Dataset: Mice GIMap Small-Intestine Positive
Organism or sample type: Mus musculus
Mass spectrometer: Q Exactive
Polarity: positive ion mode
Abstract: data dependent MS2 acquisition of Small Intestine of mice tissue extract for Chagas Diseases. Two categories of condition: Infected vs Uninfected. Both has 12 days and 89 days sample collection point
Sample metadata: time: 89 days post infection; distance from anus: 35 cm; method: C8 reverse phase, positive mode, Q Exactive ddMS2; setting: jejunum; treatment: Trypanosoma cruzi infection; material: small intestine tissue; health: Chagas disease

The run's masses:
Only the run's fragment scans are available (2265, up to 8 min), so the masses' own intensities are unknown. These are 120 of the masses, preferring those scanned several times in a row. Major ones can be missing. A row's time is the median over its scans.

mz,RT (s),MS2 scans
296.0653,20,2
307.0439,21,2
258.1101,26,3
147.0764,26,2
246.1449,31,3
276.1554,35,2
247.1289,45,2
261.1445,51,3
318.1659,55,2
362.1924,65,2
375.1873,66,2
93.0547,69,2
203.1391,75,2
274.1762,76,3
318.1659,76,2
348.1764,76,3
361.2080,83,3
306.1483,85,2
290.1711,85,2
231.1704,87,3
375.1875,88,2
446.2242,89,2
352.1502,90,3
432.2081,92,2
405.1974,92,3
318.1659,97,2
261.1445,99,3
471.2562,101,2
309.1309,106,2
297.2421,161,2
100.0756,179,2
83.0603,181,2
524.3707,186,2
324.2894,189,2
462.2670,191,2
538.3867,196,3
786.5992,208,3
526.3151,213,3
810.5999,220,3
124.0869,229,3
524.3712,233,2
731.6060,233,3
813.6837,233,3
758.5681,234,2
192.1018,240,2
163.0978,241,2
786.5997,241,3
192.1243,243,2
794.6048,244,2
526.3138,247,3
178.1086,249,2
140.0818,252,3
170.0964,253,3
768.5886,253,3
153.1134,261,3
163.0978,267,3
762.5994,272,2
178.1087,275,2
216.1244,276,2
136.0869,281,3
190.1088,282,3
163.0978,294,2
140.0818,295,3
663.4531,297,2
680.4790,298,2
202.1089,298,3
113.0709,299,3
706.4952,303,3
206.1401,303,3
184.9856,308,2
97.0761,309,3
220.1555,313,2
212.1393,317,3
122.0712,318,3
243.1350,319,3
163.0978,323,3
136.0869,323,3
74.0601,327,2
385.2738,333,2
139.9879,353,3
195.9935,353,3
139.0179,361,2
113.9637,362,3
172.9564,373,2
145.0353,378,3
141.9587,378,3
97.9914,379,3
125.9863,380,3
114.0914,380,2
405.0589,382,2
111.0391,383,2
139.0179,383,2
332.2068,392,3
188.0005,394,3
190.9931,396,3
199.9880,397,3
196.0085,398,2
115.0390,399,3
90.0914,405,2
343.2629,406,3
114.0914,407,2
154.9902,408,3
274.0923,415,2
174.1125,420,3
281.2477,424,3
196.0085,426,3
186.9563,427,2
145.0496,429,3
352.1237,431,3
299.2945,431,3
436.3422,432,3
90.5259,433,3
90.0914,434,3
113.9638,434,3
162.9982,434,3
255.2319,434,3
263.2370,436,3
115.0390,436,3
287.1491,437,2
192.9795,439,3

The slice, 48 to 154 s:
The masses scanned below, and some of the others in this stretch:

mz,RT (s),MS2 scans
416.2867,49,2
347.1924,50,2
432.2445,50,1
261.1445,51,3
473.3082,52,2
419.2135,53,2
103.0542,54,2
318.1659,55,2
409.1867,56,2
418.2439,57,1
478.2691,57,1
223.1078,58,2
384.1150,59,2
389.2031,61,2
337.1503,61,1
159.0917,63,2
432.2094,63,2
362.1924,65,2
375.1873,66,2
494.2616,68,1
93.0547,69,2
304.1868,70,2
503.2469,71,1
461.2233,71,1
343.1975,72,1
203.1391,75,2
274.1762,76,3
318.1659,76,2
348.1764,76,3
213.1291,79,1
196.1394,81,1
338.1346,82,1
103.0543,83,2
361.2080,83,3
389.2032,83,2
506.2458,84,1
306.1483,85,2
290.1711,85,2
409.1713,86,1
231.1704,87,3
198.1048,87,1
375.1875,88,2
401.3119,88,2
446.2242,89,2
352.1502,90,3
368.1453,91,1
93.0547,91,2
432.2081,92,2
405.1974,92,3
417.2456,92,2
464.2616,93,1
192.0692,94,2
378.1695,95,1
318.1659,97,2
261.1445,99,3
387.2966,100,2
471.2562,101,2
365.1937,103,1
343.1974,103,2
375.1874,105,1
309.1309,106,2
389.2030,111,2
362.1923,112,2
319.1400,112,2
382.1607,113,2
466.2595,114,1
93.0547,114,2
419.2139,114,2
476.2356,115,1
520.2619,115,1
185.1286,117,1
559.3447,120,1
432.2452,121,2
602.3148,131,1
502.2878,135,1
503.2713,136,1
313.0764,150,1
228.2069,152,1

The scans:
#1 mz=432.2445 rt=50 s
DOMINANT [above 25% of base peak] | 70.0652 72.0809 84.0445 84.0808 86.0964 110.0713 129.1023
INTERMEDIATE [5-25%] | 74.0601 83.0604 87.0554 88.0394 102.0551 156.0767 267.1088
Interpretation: Ion formula probably C18H34N5O7+.
Annotated peaks: 156.0767: C6H10N3O2+; 129.1023: C6H13N2O+; 110.0713: C5H8N3+; 102.0551: C4H8NO2+; 88.0394: C3H6NO2+; 87.0554: C3H7N2O+; 86.0964: C5H12N+; 84.0808: C5H10N+; 84.0445: C4H6NO+; 83.0604: C4H7N2+; 74.0601: C3H8NO+; 72.0809: C4H10N+; 70.0652: C4H8N+

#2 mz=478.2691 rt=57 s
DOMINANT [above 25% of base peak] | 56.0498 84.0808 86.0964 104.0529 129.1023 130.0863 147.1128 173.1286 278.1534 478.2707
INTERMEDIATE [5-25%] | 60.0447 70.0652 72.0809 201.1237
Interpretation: Ion C20H40N5O6S+, likely [M+H]+ of C20H39N5O6S; structure open. Likely class: Polypeptides.
Annotated peaks: 478.2707: C20H40N5O6S+ (precursor); 278.1534: C11H24N3O3S+; 201.1237: C9H17N2O3+; 173.1286: C8H17N2O2+; 147.1128: C6H15N2O2+; 130.0863: C6H12NO2+; 129.1023: C6H13N2O+; 104.0529: C4H10NS+; 86.0964: C5H12N+; 84.0808: C5H10N+; 72.0809: C4H10N+; 70.0652: C4H8N+; 60.0447: C2H6NO+; 56.0498: C3H6N+
Structure candidates for C20H39N5O6S [M+H]+, most likely first: CCC(C)C(NC(=O)C(N)CO)C(=O)NC(CCSC)C(=O)NC(CCCCN)C(=O)O (in silico) (0.06); CSCCC(NC(=O)C(CC(C)C)NC(=O)C(N)CO)C(=O)NC(CCCCN)C(=O)O (in silico) (0.04); other (0.90)

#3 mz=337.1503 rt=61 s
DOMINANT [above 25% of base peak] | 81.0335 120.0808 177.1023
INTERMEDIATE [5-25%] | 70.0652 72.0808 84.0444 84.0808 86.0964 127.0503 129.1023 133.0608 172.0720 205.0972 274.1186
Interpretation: Ion C15H21N4O5+, likely [M+H]+ of C15H20N4O5; structure open.
Annotated peaks: 274.1186: C14H16N3O3+; 205.0972: C11H13N2O2+; 177.1023: C10H13N2O+; 172.0720: C6H10N3O3+; 133.0608: C4H9N2O3+; 129.1023: C6H13N2O+; 127.0503: C5H7N2O2+; 120.0808: C8H10N+; 86.0964: C5H12N+; 84.0808: C5H10N+; 84.0444: C4H6NO+; 81.0335: C5H5O+; 72.0808: C4H10N+; 70.0652: C4H8N+

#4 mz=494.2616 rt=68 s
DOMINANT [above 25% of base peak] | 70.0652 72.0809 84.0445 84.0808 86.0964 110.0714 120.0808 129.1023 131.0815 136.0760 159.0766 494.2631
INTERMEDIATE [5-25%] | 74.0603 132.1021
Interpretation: Ion C23H36N5O7+, likely [M+H]+ of C23H35N5O7; structure open. Likely class: Carboxylic acids and derivatives. A better scan would help confirm this.
Annotated peaks: 494.2631: C23H36N5O7+ (precursor); 159.0766: C6H11N2O3+; 136.0760: C8H10NO+; 132.1021: C6H14NO2+; 131.0815: C5H11N2O2+; 129.1023: C6H13N2O+; 120.0808: C8H10N+; 110.0714: C5H8N3+; 86.0964: C5H12N+; 84.0808: C5H10N+; 84.0445: C4H6NO+; 74.0603: C3H8NO+; 72.0809: C4H10N+; 70.0652: C4H8N+
Structure candidates for C23H35N5O7 [M+H]+, most likely first: CC(NC(=O)C(CCC(=O)O)NC(=O)C(N)CCCCN)C(=O)NC(Cc1ccccc1)C(=O)O (in silico) (0.17); other (0.83)

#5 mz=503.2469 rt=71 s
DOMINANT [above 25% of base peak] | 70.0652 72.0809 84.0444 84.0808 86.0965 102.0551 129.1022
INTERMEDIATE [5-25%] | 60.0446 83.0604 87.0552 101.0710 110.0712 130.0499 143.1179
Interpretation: Ion formula probably C20H35N6O9+. Another ion of the same compound would help confirm this.
Annotated peaks: 143.1179: C7H15N2O+; 130.0499: C5H8NO3+; 129.1022: C6H13N2O+; 110.0712: C5H8N3+; 102.0551: C4H8NO2+; 101.0710: C4H9N2O+; 87.0552: C3H7N2O+; 86.0965: C5H12N+; 84.0808: C5H10N+; 84.0444: C4H6NO+; 83.0604: C4H7N2+; 72.0809: C4H10N+; 70.0652: C4H8N+; 60.0446: C2H6NO+

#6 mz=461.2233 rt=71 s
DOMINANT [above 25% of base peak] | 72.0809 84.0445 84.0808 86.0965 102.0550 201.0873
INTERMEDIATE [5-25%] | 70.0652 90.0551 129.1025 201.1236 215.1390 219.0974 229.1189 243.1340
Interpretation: Ion C19H33N4O9+, likely [M+H]+ of C19H32N4O9; structure open.
Annotated peaks: 243.1340: C11H19N2O4+; 229.1189: C10H17N2O4+; 219.0974: C8H15N2O5+; 215.1390: C10H19N2O3+; 201.1236: C9H17N2O3+; 201.0873: C8H13N2O4+; 129.1025: C6H13N2O+; 102.0550: C4H8NO2+; 90.0551: C3H8NO2+; 86.0965: C5H12N+; 84.0808: C5H10N+; 84.0445: C4H6NO+; 72.0809: C4H10N+; 70.0652: C4H8N+
Structure candidates for C19H32N4O9 [M+H]+, most likely first: CC(C)CC(N)C(=O)NC(CCC(=O)O)C(=O)NC(CCC(=O)O)C(=O)NC(C)C(=O)O (in silico) (0.15); other (0.85)

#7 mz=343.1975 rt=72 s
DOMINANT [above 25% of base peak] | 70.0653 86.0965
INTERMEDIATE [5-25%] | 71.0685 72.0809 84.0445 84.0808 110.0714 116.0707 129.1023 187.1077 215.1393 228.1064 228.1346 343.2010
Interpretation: Tentatively Leu-Asn-Pro, CC(C)CC(N)C(=O)NC(CC(N)=O)C(=O)N1CCCC1C(=O)O or a related isomer (C15H26N4O5, [M+H]+).
Annotated peaks: 343.2010: C15H27N4O5+ (precursor); 228.1346: C10H18N3O3+; 215.1393: C10H19N2O3+; 187.1077: C8H15N2O3+; 129.1023: C6H13N2O+; 116.0707: C5H10NO2+; 110.0714: C5H8N3+; 86.0965: C5H12N+; 84.0808: C5H10N+; 84.0445: C4H6NO+; 72.0809: C4H10N+; 70.0653: C4H8N+
Structure candidates for C15H26N4O5 [M+H]+, most likely first: Leu-Asn-Pro, CC(C)CC(N)C(=O)NC(CC(N)=O)C(=O)N1CCCC1C(=O)O (0.38); Ile-Asn-Pro, CCC(C)C(N)C(=O)NC(CC(N)=O)C(=O)N1CCCC1C(=O)O (0.07); other (0.55)

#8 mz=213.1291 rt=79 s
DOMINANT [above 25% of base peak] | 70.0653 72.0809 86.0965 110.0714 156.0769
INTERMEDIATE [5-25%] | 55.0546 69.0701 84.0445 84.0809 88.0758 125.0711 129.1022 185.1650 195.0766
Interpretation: Small ions: 69.0701 C5H9+, 55.0546 C4H7+. No confident formula. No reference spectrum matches.

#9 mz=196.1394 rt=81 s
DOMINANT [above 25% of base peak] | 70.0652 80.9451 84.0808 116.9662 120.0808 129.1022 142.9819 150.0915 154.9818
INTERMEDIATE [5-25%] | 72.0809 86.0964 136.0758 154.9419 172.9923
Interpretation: No confident formula. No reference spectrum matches.

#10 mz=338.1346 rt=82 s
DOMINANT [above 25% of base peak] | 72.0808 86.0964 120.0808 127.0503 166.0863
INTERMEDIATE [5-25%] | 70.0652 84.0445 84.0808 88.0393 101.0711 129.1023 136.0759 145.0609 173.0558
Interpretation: [M+H]+ of C15H19N3O6; probably Gly-Asp-Phe, NCC(=O)NC(CC(=O)O)C(=O)NC(Cc1ccccc1)C(=O)O or a near isomer. Likely class: Carboxylic acids and derivatives.
Annotated peaks: 173.0558: C6H9N2O4+; 166.0863: C9H12NO2+; 145.0609: C5H9N2O3+; 136.0759: C8H10NO+; 129.1023: C6H13N2O+; 127.0503: C5H7N2O2+; 120.0808: C8H10N+; 101.0711: C4H9N2O+; 88.0393: C3H6NO2+; 86.0964: C5H12N+; 84.0808: C5H10N+; 84.0445: C4H6NO+; 72.0808: C4H10N+; 70.0652: C4H8N+

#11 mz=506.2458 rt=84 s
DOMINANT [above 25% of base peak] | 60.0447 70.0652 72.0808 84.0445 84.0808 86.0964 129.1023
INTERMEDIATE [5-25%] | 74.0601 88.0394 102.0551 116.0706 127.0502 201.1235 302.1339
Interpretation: Ion formula probably C20H36N5O10+.
Annotated peaks: 302.1339: C12H20N3O6+; 201.1235: C9H17N2O3+; 129.1023: C6H13N2O+; 127.0502: C5H7N2O2+; 116.0706: C5H10NO2+; 102.0551: C4H8NO2+; 88.0394: C3H6NO2+; 86.0964: C5H12N+; 84.0808: C5H10N+; 84.0445: C4H6NO+; 74.0601: C3H8NO+; 72.0808: C4H10N+; 70.0652: C4H8N+; 60.0447: C2H6NO+

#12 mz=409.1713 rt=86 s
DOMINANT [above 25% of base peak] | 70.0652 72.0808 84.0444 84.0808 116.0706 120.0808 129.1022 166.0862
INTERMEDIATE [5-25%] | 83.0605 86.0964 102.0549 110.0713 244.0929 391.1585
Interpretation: Tentatively Gln-Asp-Phe, NC(=O)CCC(N)C(=O)NC(CC(=O)O)C(=O)NC(Cc1ccccc1)C(=O)O or a related isomer (C18H24N4O7, [M+H]+).
Annotated peaks: 244.0929: C9H14N3O5+; 166.0862: C9H12NO2+; 129.1022: C6H13N2O+; 120.0808: C8H10N+; 116.0706: C5H10NO2+; 110.0713: C5H8N3+; 102.0549: C4H8NO2+; 86.0964: C5H12N+; 84.0808: C5H10N+; 84.0444: C4H6NO+; 83.0605: C4H7N2+; 72.0808: C4H10N+; 70.0652: C4H8N+

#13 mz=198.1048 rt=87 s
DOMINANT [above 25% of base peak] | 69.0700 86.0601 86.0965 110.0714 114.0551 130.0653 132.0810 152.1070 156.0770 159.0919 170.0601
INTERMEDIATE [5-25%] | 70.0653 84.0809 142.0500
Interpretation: Small ions: 110.0714 C5H8N3+, 86.0965 C5H12N+, 84.0809 C5H10N+, 70.0653 C4H8N+, 69.0700 C5H9+. Commonly read as 110.0714 (histidine immonium), 86.0965 (leucine or isoleucine immonium), 84.0809 (lysine or pipecolate immonium), though other structures fit. No confident formula. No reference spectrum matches.

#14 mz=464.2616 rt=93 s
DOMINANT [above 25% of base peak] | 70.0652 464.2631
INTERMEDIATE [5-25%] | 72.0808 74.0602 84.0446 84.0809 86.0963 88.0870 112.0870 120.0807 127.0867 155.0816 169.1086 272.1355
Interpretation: Ion C21H34N7O5+, likely [M+H]+ of C21H33N7O5; structure open. Likely class: Polypeptides.
Annotated peaks: 464.2631: C21H34N7O5+ (precursor); 272.1355: C10H18N5O4+; 169.1086: C7H13N4O+; 155.0816: C7H11N2O2+; 127.0867: C6H11N2O+; 120.0807: C8H10N+; 112.0870: C5H10N3+; 88.0870: C3H10N3+; 86.0963: C5H12N+; 84.0809: C5H10N+; 84.0446: C4H6NO+; 74.0602: C3H8NO+; 72.0808: C4H10N+; 70.0652: C4H8N+

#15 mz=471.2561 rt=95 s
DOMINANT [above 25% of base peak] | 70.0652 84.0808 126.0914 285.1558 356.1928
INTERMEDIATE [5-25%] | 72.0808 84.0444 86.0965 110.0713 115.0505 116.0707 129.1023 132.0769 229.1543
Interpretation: Ion C20H35N6O7+, likely [M+H]+ of C20H34N6O7; structure open. Likely class: Polypeptides.
Annotated peaks: 356.1928: C15H26N5O5+; 285.1558: C12H21N4O4+; 229.1543: C11H21N2O3+; 132.0769: C4H10N3O2+; 129.1023: C6H13N2O+; 126.0914: C7H12NO+; 116.0707: C5H10NO2+; 115.0505: C4H7N2O2+; 110.0713: C5H8N3+; 86.0965: C5H12N+; 84.0808: C5H10N+; 84.0444: C4H6NO+; 72.0808: C4H10N+; 70.0652: C4H8N+

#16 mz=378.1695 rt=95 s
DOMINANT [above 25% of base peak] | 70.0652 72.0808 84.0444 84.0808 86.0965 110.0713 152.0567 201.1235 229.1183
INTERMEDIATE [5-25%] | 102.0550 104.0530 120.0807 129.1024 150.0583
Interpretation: Tentatively Val-Glu-Met, CSCCC(NC(=O)C(CCC(=O)O)NC(=O)C(N)C(C)C)C(=O)O or a related isomer (C15H27N3O6S, [M+H]+). Likely class: Polypeptides.
Annotated peaks: 229.1183: C10H17N2O4+; 201.1235: C9H17N2O3+; 150.0583: C5H12NO2S+; 129.1024: C6H13N2O+; 120.0807: C8H10N+; 110.0713: C5H8N3+; 104.0530: C4H10NS+; 102.0550: C4H8NO2+; 86.0965: C5H12N+; 84.0808: C5H10N+; 84.0444: C4H6NO+; 72.0808: C4H10N+; 70.0652: C4H8N+
Structure candidates for C15H27N3O6S [M+H]+, most likely first: Val-Glu-Met, CSCCC(NC(=O)C(CCC(=O)O)NC(=O)C(N)C(C)C)C(=O)O (0.47); other (0.53)

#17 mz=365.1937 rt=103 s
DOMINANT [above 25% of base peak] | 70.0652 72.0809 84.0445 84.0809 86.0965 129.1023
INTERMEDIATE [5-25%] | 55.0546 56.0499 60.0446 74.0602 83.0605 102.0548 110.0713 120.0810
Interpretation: Small ions: 129.1023 C6H13N2O+, 120.0810 C8H10N+, 110.0713 C5H8N3+, 102.0548 C4H8NO2+, 86.0965 C5H12N+, 84.0809 C5H10N+, 84.0445 C4H6NO+, 83.0605 C4H7N2+, 74.0602 C3H8NO+, 72.0809 C4H10N+, 70.0652 C4H8N+, 60.0446 C2H6NO+, 56.0499 C3H6N+, 55.0546 C4H7+. Commonly read as 120.0810 (phenylalanine immonium), 110.0713 (histidine immonium), 86.0965 (leucine or isoleucine immonium), though other structures fit. Candidate ion formulas, none certain: C16H25N6O4+, score 0.12. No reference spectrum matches.

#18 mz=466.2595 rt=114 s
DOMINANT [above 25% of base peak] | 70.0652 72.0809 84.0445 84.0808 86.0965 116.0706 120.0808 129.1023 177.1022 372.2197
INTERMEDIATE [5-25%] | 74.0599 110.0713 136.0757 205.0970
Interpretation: Small ions: 136.0757 C8H10NO+, 129.1023 C6H13N2O+, 120.0808 C8H10N+, 116.0706 C5H10NO2+, 110.0713 C5H8N3+, 86.0965 C5H12N+, 84.0808 C5H10N+, 84.0445 C4H6NO+, 74.0599 C3H8NO+, 72.0809 C4H10N+, 70.0652 C4H8N+. Commonly read as 120.0808 (phenylalanine immonium), 110.0713 (histidine immonium), 86.0965 (leucine or isoleucine immonium), though other structures fit. No confident formula. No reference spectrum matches.

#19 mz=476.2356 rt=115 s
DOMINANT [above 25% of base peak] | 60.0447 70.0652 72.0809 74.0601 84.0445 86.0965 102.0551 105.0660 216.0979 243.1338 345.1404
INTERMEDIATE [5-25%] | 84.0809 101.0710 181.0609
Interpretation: Ion C19H34N5O9+, likely [M+H]+ of C19H33N5O9; structure open.
Annotated peaks: 345.1404: C13H21N4O7+; 243.1338: C11H19N2O4+; 216.0979: C8H14N3O4+; 181.0609: C8H9N2O3+; 105.0660: C3H9N2O2+; 102.0551: C4H8NO2+; 101.0710: C4H9N2O+; 86.0965: C5H12N+; 84.0809: C5H10N+; 84.0445: C4H6NO+; 74.0601: C3H8NO+; 72.0809: C4H10N+; 70.0652: C4H8N+; 60.0447: C2H6NO+

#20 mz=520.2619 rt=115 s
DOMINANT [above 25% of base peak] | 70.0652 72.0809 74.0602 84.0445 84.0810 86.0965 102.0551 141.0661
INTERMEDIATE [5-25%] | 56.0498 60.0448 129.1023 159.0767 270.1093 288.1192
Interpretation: Ion C21H38N5O10+, likely [M+H]+ of C21H37N5O10; structure open. A better scan would help confirm this.
Annotated peaks: 288.1192: C11H18N3O6+; 270.1093: C11H16N3O5+; 159.0767: C6H11N2O3+; 141.0661: C6H9N2O2+; 129.1023: C6H13N2O+; 102.0551: C4H8NO2+; 86.0965: C5H12N+; 84.0810: C5H10N+; 84.0445: C4H6NO+; 74.0602: C3H8NO+; 72.0809: C4H10N+; 70.0652: C4H8N+; 60.0448: C2H6NO+; 56.0498: C3H6N+
Structure candidates for C21H37N5O10 [M+H]+, most likely first: CC(C)CC(NC(=O)C(CCC(=O)O)NC(=O)C(NC(=O)CN)C(C)O)C(=O)NC(C(=O)O)C(C)O (in silico) (0.11); other (0.89)

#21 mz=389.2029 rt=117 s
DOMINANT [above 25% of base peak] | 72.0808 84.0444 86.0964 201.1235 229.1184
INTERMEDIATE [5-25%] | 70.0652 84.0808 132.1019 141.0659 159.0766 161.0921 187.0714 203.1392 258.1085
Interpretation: Ion C16H29N4O7+, likely [M+H]+ of C16H28N4O7; structure open.
Annotated peaks: 258.1085: C10H16N3O5+; 229.1184: C10H17N2O4+; 203.1392: C9H19N2O3+; 201.1235: C9H17N2O3+; 187.0714: C7H11N2O4+; 161.0921: C6H13N2O3+; 159.0766: C6H11N2O3+; 141.0659: C6H9N2O2+; 132.1019: C6H14NO2+; 86.0964: C5H12N+; 84.0808: C5H10N+; 84.0444: C4H6NO+; 72.0808: C4H10N+; 70.0652: C4H8N+

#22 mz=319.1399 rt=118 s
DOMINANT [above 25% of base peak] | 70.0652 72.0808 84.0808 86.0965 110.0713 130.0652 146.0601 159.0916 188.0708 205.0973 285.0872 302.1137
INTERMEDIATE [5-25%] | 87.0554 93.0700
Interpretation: [M+H]+ of C15H18N4O4; probably Asn-Trp, NC(=O)CC(N)C(=O)NC(Cc1c[nH]c2ccccc12)C(=O)O or a near isomer.
Annotated peaks: 302.1137: C15H16N3O4+; 205.0973: C11H13N2O2+; 188.0708: C11H10NO2+; 159.0916: C10H11N2+; 146.0601: C9H8NO+; 130.0652: C9H8N+; 110.0713: C5H8N3+; 93.0700: C7H9+; 87.0554: C3H7N2O+; 86.0965: C5H12N+; 84.0808: C5H10N+; 72.0808: C4H10N+; 70.0652: C4H8N+

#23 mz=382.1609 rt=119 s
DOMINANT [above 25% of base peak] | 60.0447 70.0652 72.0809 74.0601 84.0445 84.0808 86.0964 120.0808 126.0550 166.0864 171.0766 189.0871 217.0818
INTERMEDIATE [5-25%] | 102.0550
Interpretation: Ion C17H24N3O7+, likely [M+H]+ of C17H23N3O7; structure open.
Annotated peaks: 217.0818: C8H13N2O5+; 189.0871: C7H13N2O4+; 171.0766: C7H11N2O3+; 166.0864: C9H12NO2+; 126.0550: C6H8NO2+; 120.0808: C8H10N+; 102.0550: C4H8NO2+; 86.0964: C5H12N+; 84.0808: C5H10N+; 84.0445: C4H6NO+; 74.0601: C3H8NO+; 72.0809: C4H10N+; 70.0652: C4H8N+; 60.0447: C2H6NO+
Structure candidates for C17H23N3O7 [M+H]+, most likely first: Thr-Asp-Phe, CC(O)C(N)C(=O)NC(CC(=O)O)C(=O)NC(Cc1ccccc1)C(=O)O (0.11); Asp-Thr-Phe, CC(O)C(NC(=O)C(N)CC(=O)O)C(=O)NC(Cc1ccccc1)C(=O)O (0.07); Glu-Ser-Phe, NC(CCC(=O)O)C(=O)NC(CO)C(=O)NC(Cc1ccccc1)C(=O)O (0.03); other (0.79)

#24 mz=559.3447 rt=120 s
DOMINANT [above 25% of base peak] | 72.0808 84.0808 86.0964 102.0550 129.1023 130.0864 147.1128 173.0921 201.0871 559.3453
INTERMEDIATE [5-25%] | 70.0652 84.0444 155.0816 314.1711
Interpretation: Ion C25H47N6O8+, likely [M+H]+ of C25H46N6O8; structure open. Likely class: Carboxylic acids and derivatives.
Annotated peaks: 559.3453: C25H47N6O8+ (precursor); 314.1711: C14H24N3O5+; 201.0871: C8H13N2O4+; 173.0921: C7H13N2O3+; 155.0816: C7H11N2O2+; 147.1128: C6H15N2O2+; 130.0864: C6H12NO2+; 129.1023: C6H13N2O+; 102.0550: C4H8NO2+; 86.0964: C5H12N+; 84.0808: C5H10N+; 84.0444: C4H6NO+; 72.0808: C4H10N+; 70.0652: C4H8N+
Structure candidates for C25H46N6O8 [M+H]+, most likely first: CC(C)CC(NC(=O)C(CCC(=O)O)NC(=O)C(C)N)C(=O)NC(C(=O)NC(CCCCN)C(=O)O)C(C)C (in silico) (0.14); other (0.86)

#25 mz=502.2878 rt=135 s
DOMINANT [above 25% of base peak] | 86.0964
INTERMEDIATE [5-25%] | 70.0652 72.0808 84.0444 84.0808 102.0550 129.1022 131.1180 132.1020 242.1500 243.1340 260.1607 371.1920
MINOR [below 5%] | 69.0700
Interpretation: Ion formula probably C22H40N5O8+.
Annotated peaks: 371.1920: C16H27N4O6+; 260.1607: C11H22N3O4+; 243.1340: C11H19N2O4+; 242.1500: C11H20N3O3+; 132.1020: C6H14NO2+; 131.1180: C6H15N2O+; 129.1022: C6H13N2O+; 102.0550: C4H8NO2+; 86.0964: C5H12N+; 84.0808: C5H10N+; 84.0444: C4H6NO+; 72.0808: C4H10N+; 70.0652: C4H8N+; 69.0700: C5H9+

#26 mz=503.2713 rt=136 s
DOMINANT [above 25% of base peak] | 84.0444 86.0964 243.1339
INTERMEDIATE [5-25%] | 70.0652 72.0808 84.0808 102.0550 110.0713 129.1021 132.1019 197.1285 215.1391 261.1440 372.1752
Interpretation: Ion C22H39N4O9+, likely [M+H]+ of C22H38N4O9; structure open.
Annotated peaks: 372.1752: C16H26N3O7+; 261.1440: C11H21N2O5+; 243.1339: C11H19N2O4+; 215.1391: C10H19N2O3+; 197.1285: C10H17N2O2+; 132.1019: C6H14NO2+; 129.1021: C6H13N2O+; 110.0713: C5H8N3+; 102.0550: C4H8NO2+; 86.0964: C5H12N+; 84.0808: C5H10N+; 84.0444: C4H6NO+; 72.0808: C4H10N+; 70.0652: C4H8N+
Structure candidates for C22H38N4O9 [M+H]+, most likely first: CC(C)CC(N)C(=O)NC(CCC(=O)O)C(=O)NC(CCC(=O)O)C(=O)NC(CC(C)C)C(=O)O (0.13); other (0.87)

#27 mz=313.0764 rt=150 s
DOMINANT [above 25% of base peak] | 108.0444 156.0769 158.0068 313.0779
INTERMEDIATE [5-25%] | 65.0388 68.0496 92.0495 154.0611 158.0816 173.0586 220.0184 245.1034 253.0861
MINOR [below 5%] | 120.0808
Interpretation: Small ions: 158.0816 C7H12NO3+, 156.0769 C6H10N3O2+, 154.0611 C6H8N3O2+, 120.0808 C8H10N+, 108.0444 C6H6NO+, 92.0495 C6H6N+, 68.0496 C4H6N+, 65.0388 C5H5+. Candidate ion formulas, none certain: C12H14FN4O3S+, score 0.15. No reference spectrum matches.

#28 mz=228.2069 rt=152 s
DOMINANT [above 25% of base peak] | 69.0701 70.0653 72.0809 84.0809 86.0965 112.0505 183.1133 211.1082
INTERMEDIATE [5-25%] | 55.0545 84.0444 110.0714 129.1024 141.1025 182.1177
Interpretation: Ion formula probably C12H26N3O+. This spectrum alone may not be enough to confirm it.
Annotated peaks: 141.1025: C7H13N2O+; 129.1024: C6H13N2O+; 110.0714: C5H8N3+; 86.0965: C5H12N+; 84.0809: C5H10N+; 84.0444: C4H6NO+; 72.0809: C4H10N+; 70.0653: C4H8N+; 69.0701: C5H9+; 55.0545: C4H7+

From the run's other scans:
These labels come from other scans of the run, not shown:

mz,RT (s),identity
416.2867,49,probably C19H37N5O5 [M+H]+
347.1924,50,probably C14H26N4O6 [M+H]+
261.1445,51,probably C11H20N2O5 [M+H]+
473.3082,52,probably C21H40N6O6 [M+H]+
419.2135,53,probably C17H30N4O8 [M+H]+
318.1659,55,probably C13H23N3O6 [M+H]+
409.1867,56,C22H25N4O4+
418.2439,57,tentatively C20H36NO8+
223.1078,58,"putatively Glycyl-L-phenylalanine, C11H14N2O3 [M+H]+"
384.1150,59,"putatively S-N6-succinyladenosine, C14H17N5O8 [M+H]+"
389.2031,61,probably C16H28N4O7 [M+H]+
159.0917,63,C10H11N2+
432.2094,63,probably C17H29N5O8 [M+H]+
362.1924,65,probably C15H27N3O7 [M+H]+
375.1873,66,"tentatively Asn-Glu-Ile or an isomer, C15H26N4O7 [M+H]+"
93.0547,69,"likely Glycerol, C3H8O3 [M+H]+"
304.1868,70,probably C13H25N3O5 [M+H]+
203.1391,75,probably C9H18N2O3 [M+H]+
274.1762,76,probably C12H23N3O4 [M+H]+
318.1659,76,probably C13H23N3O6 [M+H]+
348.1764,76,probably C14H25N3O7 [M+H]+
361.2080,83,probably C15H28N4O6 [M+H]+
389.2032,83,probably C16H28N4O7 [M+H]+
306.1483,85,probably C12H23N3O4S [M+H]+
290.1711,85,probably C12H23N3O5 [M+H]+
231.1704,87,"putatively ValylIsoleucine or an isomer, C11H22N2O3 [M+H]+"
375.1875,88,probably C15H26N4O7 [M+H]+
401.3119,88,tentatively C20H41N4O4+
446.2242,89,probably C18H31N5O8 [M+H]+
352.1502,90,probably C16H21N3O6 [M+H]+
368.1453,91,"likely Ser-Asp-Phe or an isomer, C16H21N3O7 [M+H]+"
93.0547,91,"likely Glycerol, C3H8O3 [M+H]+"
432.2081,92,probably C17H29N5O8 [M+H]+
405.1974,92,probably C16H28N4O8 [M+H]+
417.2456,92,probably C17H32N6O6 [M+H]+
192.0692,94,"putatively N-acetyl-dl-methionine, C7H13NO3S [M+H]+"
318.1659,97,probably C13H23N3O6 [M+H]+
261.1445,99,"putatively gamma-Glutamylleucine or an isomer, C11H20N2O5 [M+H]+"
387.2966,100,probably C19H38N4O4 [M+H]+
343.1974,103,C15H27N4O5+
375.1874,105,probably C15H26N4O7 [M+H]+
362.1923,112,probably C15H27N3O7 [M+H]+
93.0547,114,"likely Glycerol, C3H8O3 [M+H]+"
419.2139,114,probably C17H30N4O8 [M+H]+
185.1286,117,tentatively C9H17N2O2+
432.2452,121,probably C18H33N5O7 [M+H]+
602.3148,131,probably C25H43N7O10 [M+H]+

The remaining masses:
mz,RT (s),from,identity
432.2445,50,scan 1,tentatively C18H34N5O7+
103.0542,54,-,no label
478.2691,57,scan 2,probably C20H39N5O6S [M+H]+
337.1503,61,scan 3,probably C15H20N4O5 [M+H]+
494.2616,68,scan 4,probably C23H35N5O7 [M+H]+
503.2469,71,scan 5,tentatively C20H35N6O9+
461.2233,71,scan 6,probably C19H32N4O9 [M+H]+
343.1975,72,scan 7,"tentatively Leu-Asn-Pro or an isomer, C15H26N4O5 [M+H]+"
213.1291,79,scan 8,no label
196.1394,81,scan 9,no label
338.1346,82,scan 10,"likely Gly-Asp-Phe or an isomer, C15H19N3O6 [M+H]+"
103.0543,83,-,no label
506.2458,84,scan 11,tentatively C20H36N5O10+
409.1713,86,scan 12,"tentatively Gln-Asp-Phe or an isomer, C18H24N4O7 [M+H]+"
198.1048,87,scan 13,no label
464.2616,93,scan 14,probably C21H33N7O5 [M+H]+
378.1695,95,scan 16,"tentatively Val-Glu-Met or an isomer, C15H27N3O6S [M+H]+"
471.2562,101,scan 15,probably C20H34N6O7 [M+H]+
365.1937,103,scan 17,no label
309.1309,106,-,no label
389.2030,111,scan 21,probably C16H28N4O7 [M+H]+
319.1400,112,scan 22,"likely Asn-Trp or an isomer, C15H18N4O4 [M+H]+"
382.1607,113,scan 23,probably C17H23N3O7 [M+H]+
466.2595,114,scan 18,no label
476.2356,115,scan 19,probably C19H33N5O9 [M+H]+
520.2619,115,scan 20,probably C21H37N5O10 [M+H]+
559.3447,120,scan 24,probably C25H46N6O8 [M+H]+
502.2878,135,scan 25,tentatively C22H40N5O8+
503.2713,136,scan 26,probably C22H38N4O9 [M+H]+
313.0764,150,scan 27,no label
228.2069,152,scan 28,tentatively C12H26N3O+